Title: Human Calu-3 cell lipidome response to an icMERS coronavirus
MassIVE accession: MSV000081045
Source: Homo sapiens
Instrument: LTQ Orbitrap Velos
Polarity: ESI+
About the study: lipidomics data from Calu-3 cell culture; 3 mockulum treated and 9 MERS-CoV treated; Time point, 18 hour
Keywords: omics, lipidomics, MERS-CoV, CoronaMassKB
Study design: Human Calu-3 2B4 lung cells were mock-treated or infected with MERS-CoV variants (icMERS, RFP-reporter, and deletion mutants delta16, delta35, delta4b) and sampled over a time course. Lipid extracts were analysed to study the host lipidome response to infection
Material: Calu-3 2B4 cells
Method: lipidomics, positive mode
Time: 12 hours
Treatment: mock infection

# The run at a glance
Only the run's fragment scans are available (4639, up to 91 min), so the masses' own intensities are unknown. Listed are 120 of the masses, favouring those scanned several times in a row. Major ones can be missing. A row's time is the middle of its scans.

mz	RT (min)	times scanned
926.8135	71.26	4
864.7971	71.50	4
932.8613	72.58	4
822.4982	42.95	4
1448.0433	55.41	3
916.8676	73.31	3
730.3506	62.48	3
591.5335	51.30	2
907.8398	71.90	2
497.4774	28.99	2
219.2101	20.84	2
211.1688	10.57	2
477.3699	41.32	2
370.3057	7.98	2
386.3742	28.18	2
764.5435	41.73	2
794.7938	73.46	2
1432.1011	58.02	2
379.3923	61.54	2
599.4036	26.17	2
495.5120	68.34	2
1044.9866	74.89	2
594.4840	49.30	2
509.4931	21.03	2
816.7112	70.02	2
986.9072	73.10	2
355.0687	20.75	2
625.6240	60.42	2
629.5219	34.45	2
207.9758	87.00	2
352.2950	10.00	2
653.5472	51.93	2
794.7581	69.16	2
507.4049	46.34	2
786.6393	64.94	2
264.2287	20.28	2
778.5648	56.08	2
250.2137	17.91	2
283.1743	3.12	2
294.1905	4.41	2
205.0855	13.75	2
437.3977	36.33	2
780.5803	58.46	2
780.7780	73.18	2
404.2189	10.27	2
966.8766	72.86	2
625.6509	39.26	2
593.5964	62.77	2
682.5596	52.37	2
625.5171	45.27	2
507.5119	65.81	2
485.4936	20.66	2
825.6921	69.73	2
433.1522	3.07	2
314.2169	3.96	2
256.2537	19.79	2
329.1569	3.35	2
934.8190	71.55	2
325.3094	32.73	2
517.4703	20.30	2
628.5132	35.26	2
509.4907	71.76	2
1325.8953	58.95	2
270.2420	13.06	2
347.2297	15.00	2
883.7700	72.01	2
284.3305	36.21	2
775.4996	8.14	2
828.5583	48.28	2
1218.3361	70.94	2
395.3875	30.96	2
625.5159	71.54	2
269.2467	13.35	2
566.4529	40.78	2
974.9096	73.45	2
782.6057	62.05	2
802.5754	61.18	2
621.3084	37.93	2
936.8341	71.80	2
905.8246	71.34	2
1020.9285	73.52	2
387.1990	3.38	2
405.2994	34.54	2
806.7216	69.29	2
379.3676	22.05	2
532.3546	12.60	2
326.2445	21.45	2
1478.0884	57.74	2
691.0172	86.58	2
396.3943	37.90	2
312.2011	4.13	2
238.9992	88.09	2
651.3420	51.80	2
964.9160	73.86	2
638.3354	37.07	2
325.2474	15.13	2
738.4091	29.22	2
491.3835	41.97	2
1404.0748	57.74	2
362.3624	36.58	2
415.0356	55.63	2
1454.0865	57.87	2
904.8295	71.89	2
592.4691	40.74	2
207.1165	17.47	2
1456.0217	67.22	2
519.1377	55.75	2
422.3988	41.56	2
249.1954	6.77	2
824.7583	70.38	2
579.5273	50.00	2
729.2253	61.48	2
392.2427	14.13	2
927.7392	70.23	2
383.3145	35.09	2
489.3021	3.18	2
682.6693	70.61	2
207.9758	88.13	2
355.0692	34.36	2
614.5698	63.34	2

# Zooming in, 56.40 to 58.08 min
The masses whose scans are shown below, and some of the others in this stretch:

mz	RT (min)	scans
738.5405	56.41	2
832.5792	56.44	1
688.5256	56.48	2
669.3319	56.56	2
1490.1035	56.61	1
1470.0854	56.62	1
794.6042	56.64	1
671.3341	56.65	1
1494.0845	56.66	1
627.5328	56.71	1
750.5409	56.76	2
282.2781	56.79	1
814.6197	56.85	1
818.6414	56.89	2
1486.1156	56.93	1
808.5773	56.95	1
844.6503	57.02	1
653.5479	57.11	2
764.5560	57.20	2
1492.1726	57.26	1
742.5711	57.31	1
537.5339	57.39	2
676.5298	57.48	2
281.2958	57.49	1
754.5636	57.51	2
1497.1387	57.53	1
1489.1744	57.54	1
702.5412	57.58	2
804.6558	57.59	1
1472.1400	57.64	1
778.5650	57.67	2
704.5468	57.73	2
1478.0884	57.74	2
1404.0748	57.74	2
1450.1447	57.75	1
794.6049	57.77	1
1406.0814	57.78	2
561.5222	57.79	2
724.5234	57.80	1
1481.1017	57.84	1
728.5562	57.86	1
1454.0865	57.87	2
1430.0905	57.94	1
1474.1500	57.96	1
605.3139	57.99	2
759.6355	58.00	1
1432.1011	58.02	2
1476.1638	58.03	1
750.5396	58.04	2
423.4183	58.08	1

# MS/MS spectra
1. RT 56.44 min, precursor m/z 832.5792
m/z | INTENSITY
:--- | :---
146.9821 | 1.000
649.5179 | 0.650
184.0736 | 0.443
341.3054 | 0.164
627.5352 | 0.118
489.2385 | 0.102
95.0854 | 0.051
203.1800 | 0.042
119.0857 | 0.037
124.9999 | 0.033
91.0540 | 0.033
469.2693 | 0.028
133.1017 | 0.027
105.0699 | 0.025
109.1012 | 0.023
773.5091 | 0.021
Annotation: C46H84NNaO8P+; most likely C46H84NO8P as [M+Na]+. No structure assigned. Estimated probability 0.73. Likely class: Glycerophospholipids.
Peaks:
- 95.0854 C7H11+
- 146.9821 C2H5NaO4P+
- 203.1800 C15H23+
- 341.3054 C21H41O3+
- 489.2385 C25H39NaO6P+

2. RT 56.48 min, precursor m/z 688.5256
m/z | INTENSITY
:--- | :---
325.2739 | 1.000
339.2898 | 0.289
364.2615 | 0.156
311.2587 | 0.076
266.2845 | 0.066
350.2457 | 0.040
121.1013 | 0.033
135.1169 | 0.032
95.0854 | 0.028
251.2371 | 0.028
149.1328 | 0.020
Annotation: C38H75NO7P+; most likely C38H74NO7P as [M+H]+. No structure assigned. Estimated probability 1.00.
Peaks:
- 266.2845 C18H36N+
- 311.2587 C19H35O3+
- 325.2739 C20H37O3+
- 339.2898 C21H39O3+
- 350.2457 C17H37NO4P+
- 364.2615 C18H39NO4P+

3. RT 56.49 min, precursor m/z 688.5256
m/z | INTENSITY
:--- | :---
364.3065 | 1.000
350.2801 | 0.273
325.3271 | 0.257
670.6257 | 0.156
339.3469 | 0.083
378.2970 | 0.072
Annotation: Ion formula C38H75NO7P+; adduct and structure open. A better scan would help confirm this.

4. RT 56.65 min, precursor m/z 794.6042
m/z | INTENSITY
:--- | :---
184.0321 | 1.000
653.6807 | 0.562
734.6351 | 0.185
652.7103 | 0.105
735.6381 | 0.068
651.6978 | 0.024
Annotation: A weak lead: PC 38:3, C46H86NO8P, [M+H-H2O]+. A better scan would help confirm this. Estimated probability 0.67.

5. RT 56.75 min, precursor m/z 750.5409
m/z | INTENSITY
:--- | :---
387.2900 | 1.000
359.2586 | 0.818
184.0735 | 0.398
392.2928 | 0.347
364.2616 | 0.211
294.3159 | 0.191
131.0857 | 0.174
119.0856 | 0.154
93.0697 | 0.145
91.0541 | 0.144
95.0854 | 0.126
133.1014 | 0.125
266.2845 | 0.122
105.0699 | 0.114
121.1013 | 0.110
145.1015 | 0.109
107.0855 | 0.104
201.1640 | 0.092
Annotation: Ion formula C43H77NO7P+; adduct and structure open. Estimated probability 1.00.
Peaks:
- 91.0541 C7H7+
- 93.0697 C7H9+
- 95.0854 C7H11+
- 105.0699 C8H9+
- 107.0855 C8H11+
- 119.0856 C9H11+
- 121.1013 C9H13+
- 131.0857 C10H11+
- 133.1014 C10H13+
- 145.1015 C11H13+
- 184.0735 C5H15NO4P+
- 201.1640 C15H21+
- 266.2845 C18H36N+
- 294.3159 C20H40N+
- 359.2586 C23H35O3+
- 364.2616 C18H39NO4P+
- 387.2900 C25H39O3+
- 392.2928 C20H43NO4P+

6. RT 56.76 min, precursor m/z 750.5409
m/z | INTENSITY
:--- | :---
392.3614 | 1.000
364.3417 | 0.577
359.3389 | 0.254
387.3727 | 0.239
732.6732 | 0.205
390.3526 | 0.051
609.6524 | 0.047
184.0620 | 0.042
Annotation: Ion formula C43H77NO7P+; adduct and structure open. A better scan would help confirm this.

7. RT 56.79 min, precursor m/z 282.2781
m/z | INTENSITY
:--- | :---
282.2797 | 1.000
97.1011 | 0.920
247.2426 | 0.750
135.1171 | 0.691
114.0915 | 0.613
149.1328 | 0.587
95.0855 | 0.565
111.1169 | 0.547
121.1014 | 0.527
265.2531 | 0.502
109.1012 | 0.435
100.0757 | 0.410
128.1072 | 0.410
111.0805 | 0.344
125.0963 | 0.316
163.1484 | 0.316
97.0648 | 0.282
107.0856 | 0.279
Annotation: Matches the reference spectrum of FA 18:1 amide: C18H35NO, ion [M+H]+.
Peaks:
- 95.0855 C7H11+
- 97.0648 C6H9O+
- 97.1011 C7H13+
- 100.0757 C5H10NO+
- 107.0856 C8H11+
- 109.1012 C8H13+
- 111.0805 C7H11O+
- 111.1169 C8H15+
- 114.0915 C6H12NO+
- 121.1014 C9H13+
- 125.0963 C8H13O+
- 128.1072 C7H14NO+
- 135.1171 C10H15+
- 149.1328 C11H17+
- 247.2426 C18H31+ (H2O + NH3 lost)
- 265.2531 C18H33O+ (NH3 lost)
- 282.2797 C18H36NO+ precursor

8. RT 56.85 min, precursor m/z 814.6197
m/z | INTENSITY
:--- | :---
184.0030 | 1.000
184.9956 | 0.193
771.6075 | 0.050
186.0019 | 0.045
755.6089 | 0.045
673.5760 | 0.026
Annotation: Best ion formula, uncertain: C46H87NO8P+. What was isolated is the M+2 isotope of that ion. Estimated probability 0.52.

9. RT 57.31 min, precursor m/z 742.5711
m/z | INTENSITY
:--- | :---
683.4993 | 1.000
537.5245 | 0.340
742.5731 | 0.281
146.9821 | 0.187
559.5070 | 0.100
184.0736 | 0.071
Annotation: C40H82NNaO7P+; most likely C40H82NO7P as [M+Na]+. No structure assigned. Estimated probability 0.95. Likely class: Glycerophospholipids.
Peaks:
- 146.9821 C2H5NaO4P+
- 537.5245 C35H69O3+
- 683.4993 C37H73NaO7P+ (C3H9N lost)
- 742.5731 C40H82NNaO7P+ precursor

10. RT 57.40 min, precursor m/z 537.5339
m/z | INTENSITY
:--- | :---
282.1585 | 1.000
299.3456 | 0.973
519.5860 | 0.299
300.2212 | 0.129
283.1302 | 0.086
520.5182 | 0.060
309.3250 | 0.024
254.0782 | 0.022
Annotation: Best ion formula, uncertain: C34H69N2O2+. A better scan would help confirm this. Much of the strong signal is not assigned to this ion.

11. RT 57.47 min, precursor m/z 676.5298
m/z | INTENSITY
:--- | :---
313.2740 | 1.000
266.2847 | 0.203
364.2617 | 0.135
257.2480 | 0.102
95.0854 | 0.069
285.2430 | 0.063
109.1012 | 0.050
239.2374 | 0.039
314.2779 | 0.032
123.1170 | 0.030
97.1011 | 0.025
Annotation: C37H75NO7P+; most likely C37H74NO7P as [M+H]+. No structure assigned. Estimated probability 0.99. Likely class: Glycerophospholipids.
Peaks:
- 95.0854 C7H11+
- 109.1012 C8H13+
- 257.2480 C16H33O2+
- 266.2847 C18H36N+
- 285.2430 C17H33O3+
- 313.2740 C19H37O3+
- 364.2617 C18H39NO4P+

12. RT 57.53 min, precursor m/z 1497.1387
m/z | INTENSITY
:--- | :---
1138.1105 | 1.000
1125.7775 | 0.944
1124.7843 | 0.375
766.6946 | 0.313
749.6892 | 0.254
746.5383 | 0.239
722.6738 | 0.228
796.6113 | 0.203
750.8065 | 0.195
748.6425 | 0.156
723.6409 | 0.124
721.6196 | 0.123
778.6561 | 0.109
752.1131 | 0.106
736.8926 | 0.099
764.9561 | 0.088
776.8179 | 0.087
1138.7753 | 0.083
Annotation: Best ion formula, uncertain: C82H164NO17P2+. A better scan would help confirm this.

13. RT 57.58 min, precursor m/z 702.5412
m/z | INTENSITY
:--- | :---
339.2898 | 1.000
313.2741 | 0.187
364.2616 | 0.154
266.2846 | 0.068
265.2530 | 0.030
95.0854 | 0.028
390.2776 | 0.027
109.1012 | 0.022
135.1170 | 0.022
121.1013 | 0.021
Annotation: C39H77NO7P+; most likely C39H76NO7P as [M+H]+. No structure assigned. Estimated probability 0.98. Likely class: Glycerophospholipids.
Peaks:
- 266.2846 C18H36N+
- 313.2741 C19H37O3+
- 339.2898 C21H39O3+
- 364.2616 C18H39NO4P+

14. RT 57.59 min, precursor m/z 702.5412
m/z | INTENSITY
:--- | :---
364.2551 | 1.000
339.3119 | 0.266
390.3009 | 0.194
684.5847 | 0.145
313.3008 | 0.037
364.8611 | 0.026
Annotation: Best ion formula, uncertain: C39H77NO7P+.

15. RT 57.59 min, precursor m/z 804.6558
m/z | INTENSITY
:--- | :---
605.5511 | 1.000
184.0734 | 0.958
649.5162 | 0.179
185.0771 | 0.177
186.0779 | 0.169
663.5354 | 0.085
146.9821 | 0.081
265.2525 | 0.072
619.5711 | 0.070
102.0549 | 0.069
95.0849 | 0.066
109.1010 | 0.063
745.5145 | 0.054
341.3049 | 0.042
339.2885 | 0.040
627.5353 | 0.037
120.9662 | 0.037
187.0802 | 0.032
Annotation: By mass alone: 109.1010 C8H13+, 102.0549 C4H8NO2+.

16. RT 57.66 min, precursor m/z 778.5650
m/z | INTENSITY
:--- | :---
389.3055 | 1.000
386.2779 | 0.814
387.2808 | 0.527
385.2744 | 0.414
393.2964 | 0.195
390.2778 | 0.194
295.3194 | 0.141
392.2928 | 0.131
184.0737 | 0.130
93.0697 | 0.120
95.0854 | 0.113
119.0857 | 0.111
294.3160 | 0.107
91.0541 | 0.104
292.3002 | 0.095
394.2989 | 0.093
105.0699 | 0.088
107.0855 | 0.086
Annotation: By mass alone: 119.0857 C9H11+, 107.0855 C8H11+, 105.0699 C8H9+, 95.0854 C7H11+, 93.0697 C7H9+, 91.0541 C7H7+.

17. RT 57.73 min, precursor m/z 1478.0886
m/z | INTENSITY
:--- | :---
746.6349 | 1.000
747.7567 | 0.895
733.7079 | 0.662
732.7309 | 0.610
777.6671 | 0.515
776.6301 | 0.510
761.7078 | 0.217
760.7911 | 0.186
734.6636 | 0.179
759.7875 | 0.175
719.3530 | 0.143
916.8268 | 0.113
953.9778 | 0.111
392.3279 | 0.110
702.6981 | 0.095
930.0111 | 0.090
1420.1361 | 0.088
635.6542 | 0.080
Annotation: Best ion formula, uncertain: C82H156N2NaO14P2+. Another ion of the same compound would help confirm this. Much of the strong signal is not assigned to this ion.

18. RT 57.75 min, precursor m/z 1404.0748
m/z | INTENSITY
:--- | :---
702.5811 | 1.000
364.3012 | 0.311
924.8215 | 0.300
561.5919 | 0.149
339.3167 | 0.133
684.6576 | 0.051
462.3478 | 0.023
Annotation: Best ion formula, uncertain: C78H153N2O14P2+. Another ion of the same compound would help confirm this. Much of the strong signal is not assigned to this ion.

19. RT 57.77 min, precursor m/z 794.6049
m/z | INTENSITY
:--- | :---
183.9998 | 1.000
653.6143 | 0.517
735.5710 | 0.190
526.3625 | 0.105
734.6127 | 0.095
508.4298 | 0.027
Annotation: A weak lead: PC 38:3, C46H86NO8P, [M+H-H2O]+. A better scan would help confirm this. Estimated probability 0.65.
Peaks:
- 183.9998 C3H7NO6P+
- 735.5710 C44H80O6P+ (C2H5NO lost)

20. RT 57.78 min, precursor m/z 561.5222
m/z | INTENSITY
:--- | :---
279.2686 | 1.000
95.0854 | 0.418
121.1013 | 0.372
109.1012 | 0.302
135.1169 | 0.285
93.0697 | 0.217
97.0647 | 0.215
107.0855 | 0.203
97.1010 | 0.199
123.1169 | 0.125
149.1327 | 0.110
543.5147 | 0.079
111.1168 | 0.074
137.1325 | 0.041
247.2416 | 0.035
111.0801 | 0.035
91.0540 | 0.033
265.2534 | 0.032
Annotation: Best ion formula, uncertain: C37H69O3+. Estimated probability 0.87.
Peaks:
- 93.0697 C7H9+
- 95.0854 C7H11+
- 97.0647 C6H9O+
- 97.1010 C7H13+
- 107.0855 C8H11+
- 109.1012 C8H13+
- 111.1168 C8H15+
- 121.1013 C9H13+
- 123.1169 C9H15+
- 135.1169 C10H15+
- 137.1325 C10H17+
- 149.1327 C11H17+
- 279.2686 C19H35O+
- 543.5147 C37H67O2+ (H2O lost)

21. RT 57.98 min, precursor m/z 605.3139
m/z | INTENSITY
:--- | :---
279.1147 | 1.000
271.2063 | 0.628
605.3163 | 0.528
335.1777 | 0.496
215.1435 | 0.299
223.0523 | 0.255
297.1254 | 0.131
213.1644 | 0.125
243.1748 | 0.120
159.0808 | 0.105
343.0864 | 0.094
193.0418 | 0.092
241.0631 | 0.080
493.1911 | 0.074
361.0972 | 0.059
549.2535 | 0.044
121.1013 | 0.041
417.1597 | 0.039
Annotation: Bis (2,4-di-tert-butylphenyl) pentaerythritol diphosphite, C33H50O6P2, [M+H]+, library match (level 2). SMILES CC(C)(C)c1ccc(OP2OCC3(CO2)COP(Oc2ccc(C(C)(C)C)cc2C(C)(C)C)OC3)c(C(C)(C)C)c1.
Peaks:
- 159.0808 C11H11O+
- 213.1644 C16H21+
- 215.1435 C15H19O+
- 223.0523 C11H12O3P+
- 243.1748 C17H23O+
- 271.2063 C19H27O+
- 279.1147 C15H20O3P+
- 335.1777 C19H28O3P+
- 605.3163 C33H51O6P2+ precursor

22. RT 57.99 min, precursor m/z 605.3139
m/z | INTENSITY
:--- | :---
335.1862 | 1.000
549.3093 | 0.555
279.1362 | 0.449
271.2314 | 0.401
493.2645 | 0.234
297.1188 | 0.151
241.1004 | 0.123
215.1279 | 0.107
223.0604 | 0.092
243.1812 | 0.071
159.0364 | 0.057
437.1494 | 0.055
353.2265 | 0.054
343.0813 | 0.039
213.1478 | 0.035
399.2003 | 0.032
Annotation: Ion formula C33H51O6P2+; adduct and structure open. A better scan would help confirm this.

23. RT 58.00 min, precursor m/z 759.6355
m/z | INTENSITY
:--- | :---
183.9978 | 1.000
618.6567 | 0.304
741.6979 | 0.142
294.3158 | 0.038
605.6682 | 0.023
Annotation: Best ion formula, uncertain: C43H88N2O6P+. A better scan would help confirm this. Much of the strong signal is not assigned to this ion.

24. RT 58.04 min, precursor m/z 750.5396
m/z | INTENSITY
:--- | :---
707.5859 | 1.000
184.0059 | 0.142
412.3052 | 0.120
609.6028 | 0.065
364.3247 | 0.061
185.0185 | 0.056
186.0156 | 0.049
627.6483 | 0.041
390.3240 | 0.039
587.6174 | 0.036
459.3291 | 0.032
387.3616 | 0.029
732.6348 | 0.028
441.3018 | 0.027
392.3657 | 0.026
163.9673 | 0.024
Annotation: Ion formula C41H78NNaO7P+; adduct and structure open. A better scan would help confirm this. Much of the strong signal is not assigned to this ion.

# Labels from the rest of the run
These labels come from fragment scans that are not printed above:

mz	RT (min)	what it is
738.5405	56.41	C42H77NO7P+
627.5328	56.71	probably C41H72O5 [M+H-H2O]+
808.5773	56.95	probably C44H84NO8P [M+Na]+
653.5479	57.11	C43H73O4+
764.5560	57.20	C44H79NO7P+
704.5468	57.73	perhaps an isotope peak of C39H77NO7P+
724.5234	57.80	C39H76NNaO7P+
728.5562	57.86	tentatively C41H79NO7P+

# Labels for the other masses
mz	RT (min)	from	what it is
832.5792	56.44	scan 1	probably C46H84NO8P [M+Na]+
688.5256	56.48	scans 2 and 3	probably C38H74NO7P [M+H]+
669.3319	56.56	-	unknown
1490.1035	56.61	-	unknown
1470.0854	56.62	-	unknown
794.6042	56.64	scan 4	tentatively PC 38:3, C46H86NO8P [M+H-H2O]+
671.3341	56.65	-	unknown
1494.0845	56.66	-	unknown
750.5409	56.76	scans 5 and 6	C43H77NO7P+
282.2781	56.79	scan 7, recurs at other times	putatively FA 18:1 amide, C18H35NO [M+H]+, usually a lab contaminant (perhaps background, or a peak's tail)
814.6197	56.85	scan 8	perhaps an isotope peak of C46H87NO8P+
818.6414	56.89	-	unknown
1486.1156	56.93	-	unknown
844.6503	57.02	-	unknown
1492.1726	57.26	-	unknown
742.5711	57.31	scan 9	probably C40H82NO7P [M+Na]+
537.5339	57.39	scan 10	tentatively C34H69N2O2+ (the spectrum may be mixed)
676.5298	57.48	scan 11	probably C37H74NO7P [M+H]+
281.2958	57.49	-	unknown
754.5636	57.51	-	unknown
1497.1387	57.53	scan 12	tentatively C82H164NO17P2+
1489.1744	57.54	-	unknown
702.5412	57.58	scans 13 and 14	probably C39H76NO7P [M+H]+
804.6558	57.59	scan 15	unknown
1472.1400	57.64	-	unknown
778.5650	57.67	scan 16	unknown
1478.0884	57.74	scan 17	tentatively C82H156N2NaO14P2+ (the spectrum may be mixed)
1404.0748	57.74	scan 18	tentatively C78H153N2O14P2+ (the spectrum may be mixed)
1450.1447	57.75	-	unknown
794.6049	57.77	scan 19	tentatively PC 38:3, C46H86NO8P [M+H-H2O]+
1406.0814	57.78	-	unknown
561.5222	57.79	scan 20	tentatively C37H69O3+
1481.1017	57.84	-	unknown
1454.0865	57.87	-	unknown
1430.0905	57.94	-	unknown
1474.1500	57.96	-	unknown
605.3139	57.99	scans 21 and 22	putatively Bis (2,4-di-tert-butylphenyl) pentaerythritol diphosphite, C33H50O6P2 [M+H]+, usually a lab contaminant
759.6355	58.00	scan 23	tentatively C43H88N2O6P+ (the spectrum may be mixed)
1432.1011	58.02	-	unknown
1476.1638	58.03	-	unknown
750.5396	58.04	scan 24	probably C41H78NNaO7P+ (the spectrum may be mixed)
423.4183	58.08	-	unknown